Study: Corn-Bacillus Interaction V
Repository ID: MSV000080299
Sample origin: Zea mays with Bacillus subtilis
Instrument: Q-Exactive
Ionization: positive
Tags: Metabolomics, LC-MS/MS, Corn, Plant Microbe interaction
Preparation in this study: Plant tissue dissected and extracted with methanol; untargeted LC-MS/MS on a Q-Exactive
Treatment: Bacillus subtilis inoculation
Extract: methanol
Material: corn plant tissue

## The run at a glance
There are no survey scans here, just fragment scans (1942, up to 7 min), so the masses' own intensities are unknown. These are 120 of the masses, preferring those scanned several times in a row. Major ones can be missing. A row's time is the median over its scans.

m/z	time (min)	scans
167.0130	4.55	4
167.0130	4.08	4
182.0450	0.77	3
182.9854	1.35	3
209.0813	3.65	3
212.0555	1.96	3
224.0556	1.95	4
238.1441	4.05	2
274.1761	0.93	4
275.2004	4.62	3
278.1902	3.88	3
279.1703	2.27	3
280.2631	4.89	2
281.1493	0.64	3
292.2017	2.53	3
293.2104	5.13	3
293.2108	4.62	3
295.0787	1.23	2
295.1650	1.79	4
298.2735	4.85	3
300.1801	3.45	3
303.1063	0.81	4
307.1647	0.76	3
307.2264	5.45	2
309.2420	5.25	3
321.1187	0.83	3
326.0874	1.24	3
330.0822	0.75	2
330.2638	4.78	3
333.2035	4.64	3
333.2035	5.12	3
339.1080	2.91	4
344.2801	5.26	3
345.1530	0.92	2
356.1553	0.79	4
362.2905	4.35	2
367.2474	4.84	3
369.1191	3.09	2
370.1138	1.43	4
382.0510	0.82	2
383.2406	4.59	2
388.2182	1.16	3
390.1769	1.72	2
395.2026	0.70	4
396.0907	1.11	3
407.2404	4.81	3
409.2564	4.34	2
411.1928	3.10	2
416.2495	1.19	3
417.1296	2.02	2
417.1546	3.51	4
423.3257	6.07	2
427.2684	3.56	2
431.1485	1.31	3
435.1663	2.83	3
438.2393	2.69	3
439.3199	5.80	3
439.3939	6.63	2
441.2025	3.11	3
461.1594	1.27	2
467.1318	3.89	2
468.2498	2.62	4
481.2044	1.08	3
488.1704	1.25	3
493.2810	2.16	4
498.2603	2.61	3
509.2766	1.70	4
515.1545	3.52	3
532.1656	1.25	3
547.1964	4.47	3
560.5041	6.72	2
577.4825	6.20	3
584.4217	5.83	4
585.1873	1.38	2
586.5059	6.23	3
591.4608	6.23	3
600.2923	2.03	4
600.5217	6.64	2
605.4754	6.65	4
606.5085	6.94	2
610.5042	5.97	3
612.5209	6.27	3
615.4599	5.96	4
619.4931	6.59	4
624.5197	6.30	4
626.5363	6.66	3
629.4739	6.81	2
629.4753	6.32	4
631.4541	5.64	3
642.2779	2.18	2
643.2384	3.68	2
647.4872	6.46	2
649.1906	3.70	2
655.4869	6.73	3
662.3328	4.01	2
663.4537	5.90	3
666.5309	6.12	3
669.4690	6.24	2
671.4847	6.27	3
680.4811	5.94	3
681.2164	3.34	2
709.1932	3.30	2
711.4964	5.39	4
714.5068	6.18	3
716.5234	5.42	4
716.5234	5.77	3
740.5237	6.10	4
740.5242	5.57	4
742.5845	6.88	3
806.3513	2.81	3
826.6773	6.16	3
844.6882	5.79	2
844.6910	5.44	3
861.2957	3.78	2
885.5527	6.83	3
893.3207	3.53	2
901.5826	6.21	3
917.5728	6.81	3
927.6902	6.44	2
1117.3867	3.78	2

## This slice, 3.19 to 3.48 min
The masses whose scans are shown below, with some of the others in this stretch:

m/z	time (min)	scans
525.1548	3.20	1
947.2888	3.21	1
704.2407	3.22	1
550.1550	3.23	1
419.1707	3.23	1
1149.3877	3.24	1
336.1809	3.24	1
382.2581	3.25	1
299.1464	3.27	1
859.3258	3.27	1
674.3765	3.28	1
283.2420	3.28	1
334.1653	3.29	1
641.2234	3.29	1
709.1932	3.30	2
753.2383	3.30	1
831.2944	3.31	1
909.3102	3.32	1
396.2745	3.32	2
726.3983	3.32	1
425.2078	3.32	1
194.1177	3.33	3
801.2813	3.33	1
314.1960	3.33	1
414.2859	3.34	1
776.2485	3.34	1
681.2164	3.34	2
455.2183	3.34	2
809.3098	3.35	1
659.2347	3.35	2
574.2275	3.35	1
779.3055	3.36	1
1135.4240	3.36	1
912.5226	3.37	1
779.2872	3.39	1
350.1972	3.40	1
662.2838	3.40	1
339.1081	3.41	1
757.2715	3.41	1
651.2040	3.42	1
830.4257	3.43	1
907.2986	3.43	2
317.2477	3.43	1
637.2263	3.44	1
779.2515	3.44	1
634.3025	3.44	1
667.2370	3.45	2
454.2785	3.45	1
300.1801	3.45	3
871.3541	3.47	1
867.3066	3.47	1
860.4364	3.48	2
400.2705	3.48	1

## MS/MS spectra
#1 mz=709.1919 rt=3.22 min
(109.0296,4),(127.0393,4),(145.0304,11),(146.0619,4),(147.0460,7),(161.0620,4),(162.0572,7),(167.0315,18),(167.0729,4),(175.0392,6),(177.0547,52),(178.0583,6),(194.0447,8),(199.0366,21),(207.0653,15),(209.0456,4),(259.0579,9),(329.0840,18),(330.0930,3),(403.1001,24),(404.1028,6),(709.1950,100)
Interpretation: Tentatively COc1cc(C=CC(=O)OC2C(O)C(CO)OC2(COC(C)=O)OC2OC(COC(C)=O)C(O)C(OC(C)=O)C2OC(C)=O)ccc1O or a related isomer (C30H38O18, [M+Na]+).
Peaks: 127.0393 C6H7O3+; 167.0315 C6H8NaO4+; 175.0392 C10H7O3+; 177.0547 C10H9O3+; 199.0366 C10H8NaO3+; 207.0653 C11H11O4+; 209.0456 C10H9O5+; 259.0579 C12H12NaO5+; 329.0840 C12H18NaO9+; 403.1001 C18H20NaO9+; 709.1950 precursor

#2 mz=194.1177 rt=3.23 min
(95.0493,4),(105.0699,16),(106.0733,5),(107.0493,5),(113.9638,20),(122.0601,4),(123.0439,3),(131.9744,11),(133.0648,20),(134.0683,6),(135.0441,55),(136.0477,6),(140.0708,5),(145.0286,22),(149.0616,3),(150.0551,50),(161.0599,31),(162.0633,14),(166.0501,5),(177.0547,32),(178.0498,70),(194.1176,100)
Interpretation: Tentative composition C11H16NO2+. Possibly formed in the source.

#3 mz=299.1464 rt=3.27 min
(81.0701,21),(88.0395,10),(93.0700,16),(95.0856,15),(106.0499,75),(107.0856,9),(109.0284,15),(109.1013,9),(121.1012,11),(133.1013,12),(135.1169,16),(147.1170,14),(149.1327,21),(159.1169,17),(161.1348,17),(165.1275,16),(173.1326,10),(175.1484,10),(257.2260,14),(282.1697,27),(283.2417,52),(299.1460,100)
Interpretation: Low-mass fragments fit 173.1326 C13H17+, 159.1169 C12H15+, 149.1327 C11H17+, 147.1170 C11H15+, 135.1169 C10H15+, 133.1013 C10H13+, 121.1012 C9H13+, 109.1013 C8H13+, 107.0856 C8H11+, 106.0499 C3H8NO3+, 95.0856 C7H11+, 93.0700 C7H9+, 88.0395 C3H6NO2+, 81.0701 C6H9+. No formula scored well. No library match.

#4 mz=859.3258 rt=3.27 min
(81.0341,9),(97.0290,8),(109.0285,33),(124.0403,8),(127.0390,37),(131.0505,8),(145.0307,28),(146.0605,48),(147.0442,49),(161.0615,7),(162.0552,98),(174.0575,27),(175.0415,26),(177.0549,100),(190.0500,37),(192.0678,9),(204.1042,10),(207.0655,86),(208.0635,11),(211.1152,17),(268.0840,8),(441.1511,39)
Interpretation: Low-mass fragments fit 124.0403 C6H6NO2+, 97.0290 C5H5O2+, 81.0341 C5H5O+. No formula scored well. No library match.

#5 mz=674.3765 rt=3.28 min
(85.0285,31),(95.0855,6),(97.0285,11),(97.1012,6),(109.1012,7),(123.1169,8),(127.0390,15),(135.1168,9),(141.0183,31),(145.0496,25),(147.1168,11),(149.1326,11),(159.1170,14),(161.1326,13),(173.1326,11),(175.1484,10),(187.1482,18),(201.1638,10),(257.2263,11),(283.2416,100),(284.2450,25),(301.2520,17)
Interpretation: Ion C33H56NO13+, likely [M+NH4]+ of C33H52O13; structure open.
Peaks: 85.0285 C4H5O2+; 95.0855 C7H11+; 97.0285 C5H5O2+; 97.1012 C7H13+; 109.1012 C8H13+; 123.1169 C9H15+; 127.0390 C6H7O3+; 135.1168 C10H15+; 141.0183 C6H5O4+; 145.0496 C6H9O4+; 147.1168 C11H15+; 149.1326 C11H17+; 159.1170 C12H15+; 161.1326 C12H17+; 173.1326 C13H17+; 175.1484 C13H19+; 187.1482 C14H19+; 201.1638 C15H21+; 257.2263 C19H29+; 283.2416 C21H31+; 301.2520 C21H33O+

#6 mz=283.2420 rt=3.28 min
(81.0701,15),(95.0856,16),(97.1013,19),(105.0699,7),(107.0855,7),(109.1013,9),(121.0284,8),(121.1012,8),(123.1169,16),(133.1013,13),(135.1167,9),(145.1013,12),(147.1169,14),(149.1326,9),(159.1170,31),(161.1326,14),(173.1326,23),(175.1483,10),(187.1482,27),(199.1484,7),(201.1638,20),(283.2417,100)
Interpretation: Ion formula C21H31+; adduct and structure open.
Peaks: 81.0701 C6H9+; 95.0856 C7H11+; 97.1013 C7H13+; 105.0699 C8H9+; 107.0855 C8H11+; 109.1013 C8H13+; 121.1012 C9H13+; 123.1169 C9H15+; 133.1013 C10H13+; 135.1167 C10H15+; 145.1013 C11H13+; 147.1169 C11H15+; 149.1326 C11H17+; 159.1170 C12H15+; 161.1326 C12H17+; 173.1326 C13H17+; 175.1483 C13H19+; 187.1482 C14H19+ (loss of C7H12); 199.1484 C15H19+ (loss of C6H12); 201.1638 C15H21+ (loss of C6H10); 283.2417 precursor
Ranked candidates for C21H34O2 [M+H-2H2O]+: C=CC1CCC2C3C(O)CC4CC(O)CCC4(C)C3CCC12C 0.15; C=CC1CCC2C3CCC4CC(O)CCC4(C)C3CC(O)C12C 0.09; something else 0.76

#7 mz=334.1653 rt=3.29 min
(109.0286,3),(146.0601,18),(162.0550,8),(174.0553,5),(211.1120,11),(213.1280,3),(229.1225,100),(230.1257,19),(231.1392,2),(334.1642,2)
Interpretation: Ion C18H24NO5+, likely [M+H]+ of C18H23NO5; structure open.
Peaks: 146.0601 C9H8NO+; 162.0550 C9H8NO2+; 174.0553 C10H8NO2+; 211.1120 C15H15O+; 229.1225 C15H17O2+; 334.1642 precursor

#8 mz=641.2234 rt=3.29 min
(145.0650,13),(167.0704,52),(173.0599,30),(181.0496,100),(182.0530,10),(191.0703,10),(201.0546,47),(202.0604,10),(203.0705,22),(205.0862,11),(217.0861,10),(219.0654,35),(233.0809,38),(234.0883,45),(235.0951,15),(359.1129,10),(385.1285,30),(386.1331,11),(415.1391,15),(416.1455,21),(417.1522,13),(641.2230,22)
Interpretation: Ion C33H37O13+, likely [M+H]+ of C33H36O13; structure open.
Peaks: 145.0650 C10H9O+; 167.0704 C9H11O3+; 173.0599 C11H9O2+; 181.0496 C9H9O4+; 191.0703 C11H11O3+; 201.0546 C12H9O3+; 203.0705 C12H11O3+; 205.0862 C12H13O3+; 217.0861 C13H13O3+; 219.0654 C12H11O4+; 233.0809 C13H13O4+; 234.0883 C13H14O4+•; 359.1129 C19H19O7+; 385.1285 C21H21O7+; 415.1391 C22H23O8+; 416.1455 C22H24O8+•; 641.2230 precursor

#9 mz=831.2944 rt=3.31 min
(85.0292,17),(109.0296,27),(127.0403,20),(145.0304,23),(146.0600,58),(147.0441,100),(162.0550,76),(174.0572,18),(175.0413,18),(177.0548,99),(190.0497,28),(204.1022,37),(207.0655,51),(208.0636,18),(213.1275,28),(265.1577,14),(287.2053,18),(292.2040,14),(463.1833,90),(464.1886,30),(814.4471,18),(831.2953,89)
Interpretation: Tentative composition C41H48N2NaO15+. This ion alone may not settle the call.
Peaks: 85.0292 C4H5O2+; 127.0403 C7H6NNa+•; 146.0600 C9H8NO+; 147.0441 C9H7O2+; 162.0550 C9H8NO2+; 177.0548 C10H9O3+; 190.0497 C10H8NO3+; 204.1022 C12H14NO2+; 207.0655 C11H11O4+; 208.0636 C13H8N2O+•; 213.1275 C15H17O+; 292.2040 C19H27NNa+; 831.2953 precursor

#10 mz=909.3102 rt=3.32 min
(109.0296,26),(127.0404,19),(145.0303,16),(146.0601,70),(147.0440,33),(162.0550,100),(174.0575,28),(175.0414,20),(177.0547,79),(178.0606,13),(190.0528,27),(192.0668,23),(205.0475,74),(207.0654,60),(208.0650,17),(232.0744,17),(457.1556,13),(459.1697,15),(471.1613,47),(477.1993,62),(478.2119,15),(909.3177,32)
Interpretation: No formula scored well. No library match.

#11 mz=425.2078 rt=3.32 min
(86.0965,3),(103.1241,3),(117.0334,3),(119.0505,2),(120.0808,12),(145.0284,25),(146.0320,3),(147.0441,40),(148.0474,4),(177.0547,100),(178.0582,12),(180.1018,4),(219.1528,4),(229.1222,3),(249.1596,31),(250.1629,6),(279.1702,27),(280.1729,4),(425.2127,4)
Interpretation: Ion C24H29N2O5+, likely [M+H]+ of C24H28N2O5; structure open. Likely class: Cinnamic acids and derivatives.
Peaks: 120.0808 C8H10N+; 145.0284 C9H5O2+; 147.0441 C9H7O2+; 177.0547 C10H9O3+; 249.1596 C14H21N2O2+; 279.1702 C15H23N2O3+
Ranked candidates for C24H28N2O5 [M+H]+: COc1cc(C=CC(=O)NCCCCCNC(=O)C=Cc2ccc(O)cc2)ccc1O (in silico) 0.22; something else 0.78

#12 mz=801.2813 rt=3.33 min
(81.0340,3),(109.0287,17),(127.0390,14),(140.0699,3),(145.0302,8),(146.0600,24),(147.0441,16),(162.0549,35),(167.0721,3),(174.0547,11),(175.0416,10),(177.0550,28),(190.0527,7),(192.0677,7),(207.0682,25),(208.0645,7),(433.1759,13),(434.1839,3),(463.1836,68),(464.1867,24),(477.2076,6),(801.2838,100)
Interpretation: Ion C40H46N2NaO14+, likely [M+Na]+ of C40H46N2O14; structure open. This ion alone may not settle the call.
Peaks: 81.0340 C5H5O+; 109.0287 C6H5O2+; 127.0390 C6H7O3+; 140.0699 C7H10NO2+; 146.0600 C9H8NO+; 147.0441 C9H7O2+; 162.0549 C9H8NO2+; 174.0547 C10H8NO2+; 177.0550 C10H9O3+; 192.0677 C13H8N2+•; 207.0682 C14H9NO+•; 801.2838 precursor

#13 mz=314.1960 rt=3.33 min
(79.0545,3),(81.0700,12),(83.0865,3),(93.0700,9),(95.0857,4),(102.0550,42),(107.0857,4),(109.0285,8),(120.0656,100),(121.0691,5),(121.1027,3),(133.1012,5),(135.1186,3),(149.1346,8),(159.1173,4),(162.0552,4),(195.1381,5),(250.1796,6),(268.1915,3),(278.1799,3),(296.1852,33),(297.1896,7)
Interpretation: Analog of FA 11:1 amide of threonine; mass difference +27.9949, +CO. 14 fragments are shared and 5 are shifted. Formula C16H27NO5, [M+H]+. The scaffold is a hypothesis.
Peaks: 79.0545 C6H7+; 81.0700 C6H9+; 83.0865 C6H11+; 93.0700 C7H9+; 95.0857 C7H11+; 102.0550 C4H8NO2+; 107.0857 C8H11+; 120.0656 C4H10NO3+; 195.1381 C12H19O2+; 250.1796 C15H24NO2+ (loss of CH2O2 + H2O); 268.1915 C15H26NO3+ (loss of CH2O2); 296.1852 C16H26NO4+ (loss of H2O)

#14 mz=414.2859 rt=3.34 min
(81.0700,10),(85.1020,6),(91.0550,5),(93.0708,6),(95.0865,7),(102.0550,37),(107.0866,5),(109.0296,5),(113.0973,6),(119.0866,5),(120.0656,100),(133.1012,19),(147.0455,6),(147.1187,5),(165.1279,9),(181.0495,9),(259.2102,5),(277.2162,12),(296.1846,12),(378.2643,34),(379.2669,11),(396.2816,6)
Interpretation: Ion C22H40NO6+, likely [M+H]+ of C22H39NO6; structure open.
Peaks: 81.0700 C6H9+; 85.1020 C6H13+; 91.0550 C7H7+; 93.0708 C7H9+; 95.0865 C7H11+; 102.0550 C4H8NO2+; 119.0866 C9H11+; 120.0656 C4H10NO3+; 133.1012 C10H13+; 165.1279 C11H17O+; 181.0495 C9H9O4+; 277.2162 C18H29O2+; 296.1846 C16H26NO4+; 378.2643 C22H36NO4+ (loss of 2 H2O)

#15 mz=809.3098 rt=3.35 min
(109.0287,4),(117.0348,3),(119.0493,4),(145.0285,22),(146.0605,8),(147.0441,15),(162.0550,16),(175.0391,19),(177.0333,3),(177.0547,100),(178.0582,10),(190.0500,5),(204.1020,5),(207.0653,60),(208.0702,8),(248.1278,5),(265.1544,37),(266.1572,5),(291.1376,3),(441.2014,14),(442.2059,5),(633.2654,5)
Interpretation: Tentative composition C41H49N2O15+.
Peaks: 145.0285 C9H5O2+; 146.0605 C9H8NO+; 147.0441 C9H7O2+; 162.0550 C9H8NO2+; 175.0391 C10H7O3+; 177.0547 C10H9O3+; 190.0500 C10H8NO3+; 204.1020 C12H14NO2+; 207.0653 C11H11O4+; 248.1278 C14H18NO3+; 265.1544 C14H21N2O3+; 441.2014 C24H29N2O6+; 633.2654 C31H41N2O12+

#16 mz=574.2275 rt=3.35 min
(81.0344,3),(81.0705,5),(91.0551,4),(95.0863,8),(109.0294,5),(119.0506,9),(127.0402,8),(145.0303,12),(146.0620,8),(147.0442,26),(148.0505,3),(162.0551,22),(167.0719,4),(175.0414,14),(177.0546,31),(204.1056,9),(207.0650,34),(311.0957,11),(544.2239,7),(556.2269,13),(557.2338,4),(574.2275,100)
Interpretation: Ion C28H33N5NaO7+, likely [M+Na]+ of C28H33N5O7; structure open. A better scan would help confirm this.
Peaks: 81.0344 C5H5O+; 81.0705 C6H9+; 91.0551 C7H7+; 95.0863 C7H11+; 109.0294 C6H5O2+; 127.0402 C7H6NNa+•; 147.0442 C9H7O2+; 162.0551 C9H8NO2+; 177.0546 C10H9O3+; 311.0957 C10H16N4NaO6+; 574.2275 precursor
Ranked candidates for C28H33N5O7 [M+Na]+: COC(=O)CNC(=O)C(Cc1ccccc1)NC(=O)C(Cc1c[nH]c2ccccc12)NC(=O)C(CO)NC(C)=O (in silico) 0.11; something else 0.89

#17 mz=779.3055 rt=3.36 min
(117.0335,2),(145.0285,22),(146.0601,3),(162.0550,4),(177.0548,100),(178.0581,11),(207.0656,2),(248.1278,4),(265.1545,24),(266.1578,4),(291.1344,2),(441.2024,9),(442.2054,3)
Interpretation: Ion C40H47N2O14+, likely [M+H]+ of C40H46N2O14; structure open.
Peaks: 145.0285 C9H5O2+; 177.0548 C10H9O3+; 265.1545 C14H21N2O3+; 441.2024 C24H29N2O6+

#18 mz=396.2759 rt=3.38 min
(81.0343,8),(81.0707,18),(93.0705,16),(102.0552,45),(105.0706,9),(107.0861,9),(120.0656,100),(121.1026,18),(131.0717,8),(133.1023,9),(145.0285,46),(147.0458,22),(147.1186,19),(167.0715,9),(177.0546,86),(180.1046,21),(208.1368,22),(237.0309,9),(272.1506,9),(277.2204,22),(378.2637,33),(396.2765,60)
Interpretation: Ion C22H38NO5+, likely [M+H]+ of C22H37NO5; structure open.
Peaks: 81.0343 C5H5O+; 81.0707 C6H9+; 93.0705 C7H9+; 102.0552 C4H8NO2+; 105.0706 C8H9+; 107.0861 C8H11+; 120.0656 C4H10NO3+; 145.0285 C9H5O2+; 177.0546 C10H9O3+; 272.1506 C13H22NO5+; 378.2637 C22H36NO4+ (loss of H2O); 396.2765 precursor

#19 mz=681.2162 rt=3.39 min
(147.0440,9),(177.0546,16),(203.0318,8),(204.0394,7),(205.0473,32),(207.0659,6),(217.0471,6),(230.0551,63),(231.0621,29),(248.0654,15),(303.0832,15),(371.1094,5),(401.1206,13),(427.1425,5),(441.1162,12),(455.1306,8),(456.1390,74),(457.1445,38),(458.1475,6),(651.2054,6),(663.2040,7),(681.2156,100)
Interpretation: Ion C33H38NaO14+, likely [M+Na]+ of C33H38O14; structure open.
Peaks: 147.0440 C9H7O2+; 177.0546 C10H9O3+; 203.0318 C9H8NaO4+; 205.0473 C9H10NaO4+; 207.0659 C11H11O4+; 217.0471 C10H10NaO4+; 230.0551 C11H11NaO4+•; 231.0621 C11H12NaO4+; 248.0654 C11H13NaO5+•; 303.0832 C14H16NaO6+; 371.1094 C18H20NaO7+; 401.1206 C19H22NaO8+; 455.1306 C22H24NaO9+; 456.1390 C22H25NaO9+•; 457.1445 C22H26NaO9+; 651.2054 C32H36NaO13+ (loss of CH2O); 663.2040 C33H36NaO13+ (loss of H2O); 681.2156 precursor

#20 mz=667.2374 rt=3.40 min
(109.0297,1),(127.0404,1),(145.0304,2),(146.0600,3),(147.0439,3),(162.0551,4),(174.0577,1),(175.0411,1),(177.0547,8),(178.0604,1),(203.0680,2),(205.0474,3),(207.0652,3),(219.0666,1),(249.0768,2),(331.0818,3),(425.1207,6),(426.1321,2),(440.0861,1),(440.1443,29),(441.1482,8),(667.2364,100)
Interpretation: Tentatively COc1cc(C(O)C(CO)Oc2c(OC)cc(C3OCC4C(c5cc(OC)c(O)c(OC)c5)OCC34)cc2OC)cc(OC)c1O or a related isomer (C33H40O13, [M+Na]+).
Peaks: 147.0439 C9H7O2+; 177.0547 C10H9O3+; 203.0680 C10H12NaO3+; 205.0474 C9H10NaO4+; 207.0652 C11H11O4+; 219.0666 C12H11O4+; 249.0768 C13H13O5+; 331.0818 C17H15O7+; 425.1207 C21H22NaO8+; 667.2364 precursor
Ranked candidates for C33H40O13 [M+Na]+: COc1cc(C(O)C(CO)Oc2c(OC)cc(C3OCC4C(c5cc(OC)c(O)c(OC)c5)OCC34)cc2OC)cc(OC)c1O 0.11; COc1cc(C2OCC3C(c4cc(OC)c(OC(CO)C(O)c5ccc(OC)c(O)c5OC)c(OC)c4)OCC23)cc(OC)c1O 0.03; something else 0.86

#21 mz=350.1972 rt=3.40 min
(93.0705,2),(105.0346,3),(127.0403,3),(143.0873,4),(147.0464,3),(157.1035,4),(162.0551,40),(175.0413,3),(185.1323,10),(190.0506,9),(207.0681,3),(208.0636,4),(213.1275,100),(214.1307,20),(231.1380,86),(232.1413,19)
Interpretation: Tentative composition C19H28NO5+.
Peaks: 162.0551 C9H8NO2+; 185.1323 C14H17+; 190.0506 C10H8NO3+; 213.1275 C15H17O+; 231.1380 C15H19O2+

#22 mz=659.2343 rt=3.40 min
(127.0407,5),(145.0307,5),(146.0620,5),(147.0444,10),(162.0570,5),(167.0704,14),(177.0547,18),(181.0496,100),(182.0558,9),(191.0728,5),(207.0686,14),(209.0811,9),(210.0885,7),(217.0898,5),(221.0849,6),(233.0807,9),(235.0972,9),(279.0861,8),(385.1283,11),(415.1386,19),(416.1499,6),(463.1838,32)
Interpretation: Appears at about the same time as scan 19, and together they fit one molecule, C33H38O14, as [M+Na]+ there and [M+H]+ here. So this ion is probably C33H39O14+.
Peaks: 147.0444 C9H7O2+; 167.0704 C9H11O3+; 177.0547 C10H9O3+; 181.0496 C9H9O4+; 209.0811 C11H13O4+; 233.0807 C13H13O4+; 235.0972 C13H15O4+; 279.0861 C14H15O6+; 385.1283 C21H21O7+; 415.1386 C22H23O8+; 463.1838 C20H31O12+

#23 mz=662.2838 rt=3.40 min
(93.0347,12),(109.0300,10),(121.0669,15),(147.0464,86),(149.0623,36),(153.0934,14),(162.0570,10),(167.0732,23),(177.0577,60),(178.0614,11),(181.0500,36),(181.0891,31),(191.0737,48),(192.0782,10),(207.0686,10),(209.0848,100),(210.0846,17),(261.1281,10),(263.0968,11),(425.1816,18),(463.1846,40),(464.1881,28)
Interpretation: Elutes with scan 20, and together they fit one molecule, C33H40O13, as [M+Na]+ there and [M+NH4]+ here. The ion is then C33H44NO13+.
Peaks: 167.0732 C12H9N+•; 177.0577 C13H7N+•; 181.0500 C9H9O4+; 181.0891 C13H11N+•; 191.0737 C14H9N+•; 207.0686 C14H9NO+•; 209.0848 C14H11NO+•; 261.1281 C19H17O+; 425.1816 C21H29O9+; 463.1846 C23H29NO9+•; 464.1881 C20H32O12+•

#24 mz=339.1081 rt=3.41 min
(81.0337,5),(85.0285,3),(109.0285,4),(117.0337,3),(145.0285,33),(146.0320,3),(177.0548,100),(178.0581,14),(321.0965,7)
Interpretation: Tentatively HY-N2723, COc1cc(C=CC(=O)OCC2OC(O)C(O)C(O)C2O)ccc1O or a related isomer (C16H20O9, [M+H-H2O]+).
Peaks: 81.0337 C5H5O+; 145.0285 C9H5O2+; 177.0548 C10H9O3+; 321.0965 C16H17O7+ (loss of H2O)
Ranked candidates for C16H20O9 [M+H-H2O]+: HY-N2723, COc1cc(C=CC(=O)OCC2OC(O)C(O)C(O)C2O)ccc1O 0.19; Feruloyl Hexoside, COc1cc(C=CC(=O)OC2OC(CO)C(O)C(O)C2O)ccc1O 0.14; something else 0.67

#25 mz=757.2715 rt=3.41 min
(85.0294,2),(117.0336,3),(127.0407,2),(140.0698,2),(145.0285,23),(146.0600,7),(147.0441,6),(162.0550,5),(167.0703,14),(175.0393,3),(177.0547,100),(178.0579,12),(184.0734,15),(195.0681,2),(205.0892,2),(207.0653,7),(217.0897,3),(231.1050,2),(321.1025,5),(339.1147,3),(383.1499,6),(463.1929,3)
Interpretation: Tentative composition C38H45O16+.
Peaks: 145.0285 C9H5O2+; 147.0441 C9H7O2+; 167.0703 C9H11O3+; 177.0547 C10H9O3+; 207.0653 C11H11O4+; 321.1025 C9H21O12+; 383.1499 C22H23O6+

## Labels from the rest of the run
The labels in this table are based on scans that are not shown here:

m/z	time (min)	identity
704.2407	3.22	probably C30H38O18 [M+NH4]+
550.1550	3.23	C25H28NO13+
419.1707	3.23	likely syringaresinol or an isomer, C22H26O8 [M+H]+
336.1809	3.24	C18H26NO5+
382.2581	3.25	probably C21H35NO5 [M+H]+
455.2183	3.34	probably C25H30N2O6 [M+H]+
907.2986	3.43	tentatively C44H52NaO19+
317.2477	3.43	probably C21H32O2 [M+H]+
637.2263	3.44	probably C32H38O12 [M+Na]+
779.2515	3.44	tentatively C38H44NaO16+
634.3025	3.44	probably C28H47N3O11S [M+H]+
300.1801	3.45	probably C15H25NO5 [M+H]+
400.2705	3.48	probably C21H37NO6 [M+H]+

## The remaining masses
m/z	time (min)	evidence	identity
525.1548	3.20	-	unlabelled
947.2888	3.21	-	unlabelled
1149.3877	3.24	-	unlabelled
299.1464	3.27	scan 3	unlabelled
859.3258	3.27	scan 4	unlabelled
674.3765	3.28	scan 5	probably C33H52O13 [M+NH4]+
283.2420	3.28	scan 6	C21H31+
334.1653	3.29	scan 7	probably C18H23NO5 [M+H]+
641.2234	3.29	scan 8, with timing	probably [M+H-H2O]+ of the molecule that gives 659.2347 (C33H38O14)
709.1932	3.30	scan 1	tentatively COc1cc(C=CC(=O)OC2C(O)C(CO)OC2(COC(C)=O)OC2OC(COC(C)=O)C(O)C(OC(C)=O)C2OC(C)=O)ccc1O or an isomer, C30H38O18 [M+Na]+
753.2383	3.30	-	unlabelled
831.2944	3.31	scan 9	tentatively C41H48N2NaO15+
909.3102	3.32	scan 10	unlabelled
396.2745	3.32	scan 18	probably C22H37NO5 [M+H]+
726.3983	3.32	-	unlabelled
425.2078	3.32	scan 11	probably C24H28N2O5 [M+H]+
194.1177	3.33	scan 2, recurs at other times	tentatively C11H16NO2+ (perhaps background, or a peak's tail)
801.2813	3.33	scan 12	probably C40H46N2O14 [M+Na]+
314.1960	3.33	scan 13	probably C16H27NO5 [M+H]+
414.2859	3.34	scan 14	probably C22H39NO6 [M+H]+
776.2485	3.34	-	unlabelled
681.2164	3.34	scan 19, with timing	probably [M+Na]+ of the molecule that gives 659.2347 (C33H38O14)
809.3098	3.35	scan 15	tentatively C41H49N2O15+
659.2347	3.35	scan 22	probably C33H38O14 [M+H]+
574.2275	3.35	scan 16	probably C28H33N5O7 [M+Na]+
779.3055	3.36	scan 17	probably C40H46N2O14 [M+H]+
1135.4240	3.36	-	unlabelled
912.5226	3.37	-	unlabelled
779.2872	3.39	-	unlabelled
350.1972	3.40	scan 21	tentatively C19H28NO5+
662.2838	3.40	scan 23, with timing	probably [M+NH4]+ of the molecule that gives 667.2370 (C33H40O13)
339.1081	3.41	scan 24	tentatively HY-N2723 or an isomer, C16H20O9 [M+H-H2O]+
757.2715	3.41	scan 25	tentatively C38H45O16+
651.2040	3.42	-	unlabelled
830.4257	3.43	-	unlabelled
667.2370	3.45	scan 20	tentatively COc1cc(C(O)C(CO)Oc2c(OC)cc(C3OCC4C(c5cc(OC)c(O)c(OC)c5)OCC34)cc2OC)cc(OC)c1O or an isomer, C33H40O13 [M+Na]+
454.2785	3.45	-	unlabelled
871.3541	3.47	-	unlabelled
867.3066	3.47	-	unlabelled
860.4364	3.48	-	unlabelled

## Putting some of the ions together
- At 3.35 min, 3 masses probably come from one molecule, C33H38O14: 659.2347 [M+H]+, 681.2164 [M+Na]+ and 641.2234 [M+H-H2O]+.
- At 3.45 min, 2 masses probably come from one molecule, tentatively COc1cc(C(O)C(CO)Oc2c(OC)cc(C3OCC4C(c5cc(OC)c(O)c(OC)c5)OCC34)cc2OC)cc(OC)c1O or an isomer (C33H40O13): 667.2370 [M+Na]+ and 662.2838 [M+NH4]+.